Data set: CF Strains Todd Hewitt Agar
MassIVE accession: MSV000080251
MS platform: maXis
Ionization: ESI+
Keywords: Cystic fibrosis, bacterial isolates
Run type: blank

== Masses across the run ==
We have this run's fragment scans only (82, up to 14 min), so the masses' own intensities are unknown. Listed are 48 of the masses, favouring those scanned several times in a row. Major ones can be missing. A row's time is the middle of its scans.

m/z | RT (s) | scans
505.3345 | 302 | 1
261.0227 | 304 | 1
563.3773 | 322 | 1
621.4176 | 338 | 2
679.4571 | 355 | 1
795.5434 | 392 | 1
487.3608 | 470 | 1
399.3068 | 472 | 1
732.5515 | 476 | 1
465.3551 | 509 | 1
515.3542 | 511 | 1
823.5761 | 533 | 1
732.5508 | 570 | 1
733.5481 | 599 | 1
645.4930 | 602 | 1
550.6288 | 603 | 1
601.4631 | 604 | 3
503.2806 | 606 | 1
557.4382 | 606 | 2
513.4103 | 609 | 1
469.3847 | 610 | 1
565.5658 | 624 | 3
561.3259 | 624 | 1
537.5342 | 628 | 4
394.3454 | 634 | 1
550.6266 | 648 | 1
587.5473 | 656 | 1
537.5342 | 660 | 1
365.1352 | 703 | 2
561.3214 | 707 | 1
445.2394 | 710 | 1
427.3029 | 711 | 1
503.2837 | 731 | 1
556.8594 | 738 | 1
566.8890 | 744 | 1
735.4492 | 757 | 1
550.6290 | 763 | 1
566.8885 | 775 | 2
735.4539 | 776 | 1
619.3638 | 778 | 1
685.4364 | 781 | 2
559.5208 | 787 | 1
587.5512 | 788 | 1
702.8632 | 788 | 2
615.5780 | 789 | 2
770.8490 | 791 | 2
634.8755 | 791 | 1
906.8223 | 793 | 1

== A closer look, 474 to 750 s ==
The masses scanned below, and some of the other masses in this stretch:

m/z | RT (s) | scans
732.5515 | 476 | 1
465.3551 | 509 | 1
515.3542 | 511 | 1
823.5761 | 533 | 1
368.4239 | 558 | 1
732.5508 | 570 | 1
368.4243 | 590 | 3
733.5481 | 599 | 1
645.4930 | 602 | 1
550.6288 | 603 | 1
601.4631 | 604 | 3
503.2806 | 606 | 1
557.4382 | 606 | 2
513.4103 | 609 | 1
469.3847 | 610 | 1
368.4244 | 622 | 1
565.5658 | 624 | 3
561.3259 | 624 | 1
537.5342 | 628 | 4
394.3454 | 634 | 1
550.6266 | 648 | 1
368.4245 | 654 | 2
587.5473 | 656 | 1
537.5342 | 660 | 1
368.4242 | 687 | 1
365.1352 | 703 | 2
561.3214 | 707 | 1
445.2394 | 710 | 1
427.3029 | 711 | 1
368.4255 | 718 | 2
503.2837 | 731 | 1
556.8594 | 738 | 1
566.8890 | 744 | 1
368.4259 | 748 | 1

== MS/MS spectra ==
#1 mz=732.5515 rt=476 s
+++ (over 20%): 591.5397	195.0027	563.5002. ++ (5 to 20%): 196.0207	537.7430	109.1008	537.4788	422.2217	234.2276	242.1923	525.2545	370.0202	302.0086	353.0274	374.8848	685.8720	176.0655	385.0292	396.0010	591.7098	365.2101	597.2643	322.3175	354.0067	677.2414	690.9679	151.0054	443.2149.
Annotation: Best ion formula, uncertain: C40H79NO8P+.

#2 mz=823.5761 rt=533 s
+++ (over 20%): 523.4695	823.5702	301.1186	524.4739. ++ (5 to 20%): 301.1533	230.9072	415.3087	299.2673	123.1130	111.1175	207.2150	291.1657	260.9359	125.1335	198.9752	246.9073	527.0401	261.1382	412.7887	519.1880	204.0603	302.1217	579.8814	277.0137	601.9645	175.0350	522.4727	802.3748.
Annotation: Small ions: 111.1175 C8H15+.

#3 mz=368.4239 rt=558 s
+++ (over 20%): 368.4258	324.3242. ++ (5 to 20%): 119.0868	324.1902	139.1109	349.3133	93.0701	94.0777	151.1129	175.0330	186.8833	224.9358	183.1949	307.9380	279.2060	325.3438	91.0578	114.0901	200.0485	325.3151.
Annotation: Best ion formula, uncertain: C25H54N+. A better scan would help confirm this.

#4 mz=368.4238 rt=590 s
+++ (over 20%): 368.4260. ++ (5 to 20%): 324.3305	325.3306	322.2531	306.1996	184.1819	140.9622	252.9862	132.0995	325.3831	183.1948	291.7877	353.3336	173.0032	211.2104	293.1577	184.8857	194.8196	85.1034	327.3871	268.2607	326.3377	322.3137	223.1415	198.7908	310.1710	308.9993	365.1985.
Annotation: Best ion formula, uncertain: C25H54N+. A better scan would help confirm this.

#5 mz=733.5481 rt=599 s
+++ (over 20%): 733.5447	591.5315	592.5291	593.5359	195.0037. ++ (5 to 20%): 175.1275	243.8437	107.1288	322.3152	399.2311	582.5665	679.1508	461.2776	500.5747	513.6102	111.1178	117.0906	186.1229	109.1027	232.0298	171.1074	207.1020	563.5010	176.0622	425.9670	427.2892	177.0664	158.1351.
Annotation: Best ion formula, uncertain: C39H78N2O8P+. Another ion of the same compound would help confirm this.
Peak formulas, by exact mass:
  111.1178: C8H15+
  117.0906: C6H13O2+
  207.1020: C12H15O3+
  427.2892: C19H44N2O6P+
  461.2776: C22H42N2O6P+
  592.5291: C37H70NO4+ (loss of C2H8NO4P)
  733.5447: C39H78N2O8P+ (precursor)

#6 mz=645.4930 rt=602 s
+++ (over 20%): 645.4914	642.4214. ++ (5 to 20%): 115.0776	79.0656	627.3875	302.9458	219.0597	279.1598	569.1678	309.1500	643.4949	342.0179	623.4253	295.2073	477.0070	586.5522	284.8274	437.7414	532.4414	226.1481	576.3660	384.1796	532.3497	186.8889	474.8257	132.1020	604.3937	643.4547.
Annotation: Best ion formula, uncertain: C34H70NaO9+. Another ion of the same compound would help confirm this. Some main peaks are unassigned, so the spectrum may be mixed.

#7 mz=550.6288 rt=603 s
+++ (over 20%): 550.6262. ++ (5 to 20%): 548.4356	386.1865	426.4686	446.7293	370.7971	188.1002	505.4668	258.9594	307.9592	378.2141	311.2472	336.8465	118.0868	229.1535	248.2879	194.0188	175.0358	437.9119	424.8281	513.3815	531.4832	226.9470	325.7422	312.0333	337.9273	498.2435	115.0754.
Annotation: Best ion formula, uncertain: C38H80N+.

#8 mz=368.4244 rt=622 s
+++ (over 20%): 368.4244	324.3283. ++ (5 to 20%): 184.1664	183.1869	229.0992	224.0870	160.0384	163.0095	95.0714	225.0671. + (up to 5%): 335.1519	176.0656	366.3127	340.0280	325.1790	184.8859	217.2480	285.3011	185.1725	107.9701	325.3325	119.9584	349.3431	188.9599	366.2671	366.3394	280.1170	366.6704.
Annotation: Best ion formula, uncertain: C25H54N+. A better scan would help confirm this.

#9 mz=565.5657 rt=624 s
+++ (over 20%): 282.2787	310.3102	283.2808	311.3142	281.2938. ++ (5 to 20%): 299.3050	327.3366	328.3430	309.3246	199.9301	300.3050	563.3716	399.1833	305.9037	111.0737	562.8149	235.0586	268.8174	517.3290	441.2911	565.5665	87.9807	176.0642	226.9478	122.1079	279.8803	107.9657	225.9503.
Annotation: Likely N-[2-(hexadecanoylamino)ethyl]octadecanamide, CCCCCCCCCCCCCCCCCC(=O)NCCNC(=O)CCCCCCCCCCCCCCC or a close isomer (C36H72N2O2, [M+H]+). Likely class: Fatty Acyls.
Peak formulas, by exact mass:
  281.2938: C18H37N2+
  282.2787: C18H36NO+
  299.3050: C18H39N2O+
  309.3246: C20H41N2+
  310.3102: C20H40NO+
  327.3366: C20H43N2O+
  565.5665: C36H73N2O2+ (precursor)

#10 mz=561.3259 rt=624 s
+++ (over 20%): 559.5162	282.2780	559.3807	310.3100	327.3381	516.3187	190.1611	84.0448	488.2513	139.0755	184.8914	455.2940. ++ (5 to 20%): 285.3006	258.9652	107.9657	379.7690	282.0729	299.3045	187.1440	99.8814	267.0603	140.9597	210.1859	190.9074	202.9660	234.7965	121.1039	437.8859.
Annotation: Small ions: 84.0448 C4H6NO+.

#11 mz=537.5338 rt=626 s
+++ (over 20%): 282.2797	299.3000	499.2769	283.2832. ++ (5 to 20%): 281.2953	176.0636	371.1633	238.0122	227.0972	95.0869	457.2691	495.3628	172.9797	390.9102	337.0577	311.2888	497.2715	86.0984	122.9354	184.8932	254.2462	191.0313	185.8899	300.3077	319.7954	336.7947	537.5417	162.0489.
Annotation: Best ion formula, uncertain: C34H69N2O2+. Some main peaks are unassigned, so the spectrum may be mixed.

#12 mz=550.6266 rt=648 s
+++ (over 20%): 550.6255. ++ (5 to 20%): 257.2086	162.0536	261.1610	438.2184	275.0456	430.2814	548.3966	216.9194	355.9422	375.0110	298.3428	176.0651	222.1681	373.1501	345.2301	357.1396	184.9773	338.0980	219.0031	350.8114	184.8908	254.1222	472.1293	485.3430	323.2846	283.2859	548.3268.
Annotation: Best ion formula, uncertain: C38H80N+. A better scan would help confirm this. Some main peaks are unassigned, so the spectrum may be mixed.

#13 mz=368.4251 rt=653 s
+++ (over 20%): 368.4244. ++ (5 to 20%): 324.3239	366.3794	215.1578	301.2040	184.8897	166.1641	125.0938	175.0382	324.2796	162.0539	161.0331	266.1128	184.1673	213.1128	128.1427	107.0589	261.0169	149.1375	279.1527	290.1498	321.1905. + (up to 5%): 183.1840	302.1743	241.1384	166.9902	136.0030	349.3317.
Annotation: Best ion formula, uncertain: C25H54N+.

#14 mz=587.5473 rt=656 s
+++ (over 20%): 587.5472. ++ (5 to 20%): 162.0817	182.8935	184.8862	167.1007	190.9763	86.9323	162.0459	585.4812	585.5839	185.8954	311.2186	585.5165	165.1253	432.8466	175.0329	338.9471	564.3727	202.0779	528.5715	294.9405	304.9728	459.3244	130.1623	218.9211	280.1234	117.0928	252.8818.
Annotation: Best ion formula, uncertain: C36H72N2NaO2+. Another ion of the same compound would help confirm this.

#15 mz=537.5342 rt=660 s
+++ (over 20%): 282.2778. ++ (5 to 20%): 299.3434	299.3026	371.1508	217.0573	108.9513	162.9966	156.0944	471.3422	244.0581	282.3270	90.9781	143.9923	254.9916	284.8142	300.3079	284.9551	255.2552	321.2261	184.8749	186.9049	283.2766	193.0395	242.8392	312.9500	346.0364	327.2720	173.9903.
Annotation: Best ion formula, uncertain: C34H69N2O2+. Some main peaks are unassigned, so the spectrum may be mixed.

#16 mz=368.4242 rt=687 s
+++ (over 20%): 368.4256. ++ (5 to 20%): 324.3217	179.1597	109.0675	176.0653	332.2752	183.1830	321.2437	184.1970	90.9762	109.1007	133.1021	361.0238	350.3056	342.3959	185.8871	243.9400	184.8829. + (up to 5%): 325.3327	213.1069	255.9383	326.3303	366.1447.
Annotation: Best ion formula, uncertain: C25H54N+. A better scan would help confirm this.

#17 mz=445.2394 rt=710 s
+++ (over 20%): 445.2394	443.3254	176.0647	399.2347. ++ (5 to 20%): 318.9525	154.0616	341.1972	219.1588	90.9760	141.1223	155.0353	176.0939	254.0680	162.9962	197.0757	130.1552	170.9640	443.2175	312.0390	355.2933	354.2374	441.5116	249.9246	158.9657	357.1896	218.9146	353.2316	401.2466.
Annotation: Precursor loses CO2 to 401.2466, CH2O2 to 399.2347.

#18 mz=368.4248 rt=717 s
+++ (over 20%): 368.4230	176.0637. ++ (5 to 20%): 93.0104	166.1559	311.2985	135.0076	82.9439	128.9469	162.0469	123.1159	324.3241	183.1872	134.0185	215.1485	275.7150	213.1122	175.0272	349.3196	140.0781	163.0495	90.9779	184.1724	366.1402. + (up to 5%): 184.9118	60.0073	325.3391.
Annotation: Best ion formula, uncertain: C25H54N+.

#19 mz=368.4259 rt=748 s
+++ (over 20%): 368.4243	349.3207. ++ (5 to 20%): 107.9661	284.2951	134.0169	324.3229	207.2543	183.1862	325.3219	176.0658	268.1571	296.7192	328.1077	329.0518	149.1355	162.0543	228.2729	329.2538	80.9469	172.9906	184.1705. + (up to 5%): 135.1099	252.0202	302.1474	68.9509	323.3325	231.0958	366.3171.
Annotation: Best ion formula, uncertain: C25H54N+. A better scan would help confirm this.

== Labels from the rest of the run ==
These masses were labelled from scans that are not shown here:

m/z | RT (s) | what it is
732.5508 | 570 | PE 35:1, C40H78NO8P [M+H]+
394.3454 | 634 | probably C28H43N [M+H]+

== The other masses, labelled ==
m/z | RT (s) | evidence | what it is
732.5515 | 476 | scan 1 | tentatively C40H79NO8P+
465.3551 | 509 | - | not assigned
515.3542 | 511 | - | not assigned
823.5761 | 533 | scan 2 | not assigned
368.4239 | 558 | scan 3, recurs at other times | tentatively C25H54N+ (perhaps background, or a peak's tail)
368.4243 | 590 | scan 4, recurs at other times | tentatively C25H54N+ (perhaps background, or a peak's tail)
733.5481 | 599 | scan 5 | tentatively C39H78N2O8P+
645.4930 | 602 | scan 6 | tentatively C34H70NaO9+ (the spectrum may be mixed), in a PEG-type series, so probably a contaminant
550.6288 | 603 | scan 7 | tentatively C38H80N+
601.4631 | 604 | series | likely a PEG-type polymer or detergent, in a series 44.026 Da apart in neutral mass
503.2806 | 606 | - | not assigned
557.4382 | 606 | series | likely a PEG-type polymer or detergent, in a series 44.026 Da apart in neutral mass
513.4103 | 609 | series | likely a PEG-type polymer or detergent, in a series 44.026 Da apart in neutral mass
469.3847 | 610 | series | likely a PEG-type polymer or detergent, in a series 44.026 Da apart in neutral mass
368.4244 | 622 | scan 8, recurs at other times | tentatively C25H54N+ (perhaps background, or a peak's tail)
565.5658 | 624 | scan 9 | likely N-[2-(hexadecanoylamino)ethyl]octadecanamide or an isomer, C36H72N2O2 [M+H]+, usually a lab contaminant
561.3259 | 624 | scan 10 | not assigned
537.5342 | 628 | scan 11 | tentatively C34H69N2O2+ (the spectrum may be mixed)
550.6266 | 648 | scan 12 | tentatively C38H80N+ (the spectrum may be mixed)
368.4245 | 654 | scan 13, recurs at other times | tentatively C25H54N+ (perhaps background, or a peak's tail)
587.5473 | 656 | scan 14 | tentatively C36H72N2NaO2+
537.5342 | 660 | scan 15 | tentatively C34H69N2O2+ (the spectrum may be mixed)
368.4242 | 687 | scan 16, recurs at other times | tentatively C25H54N+ (perhaps background, or a peak's tail)
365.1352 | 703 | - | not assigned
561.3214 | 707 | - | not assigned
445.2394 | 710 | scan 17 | not assigned
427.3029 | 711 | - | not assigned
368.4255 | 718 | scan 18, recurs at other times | tentatively C25H54N+ (perhaps background, or a peak's tail)
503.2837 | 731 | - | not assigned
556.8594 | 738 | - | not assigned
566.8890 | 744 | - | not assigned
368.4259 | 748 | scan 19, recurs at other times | tentatively C25H54N+ (perhaps background, or a peak's tail)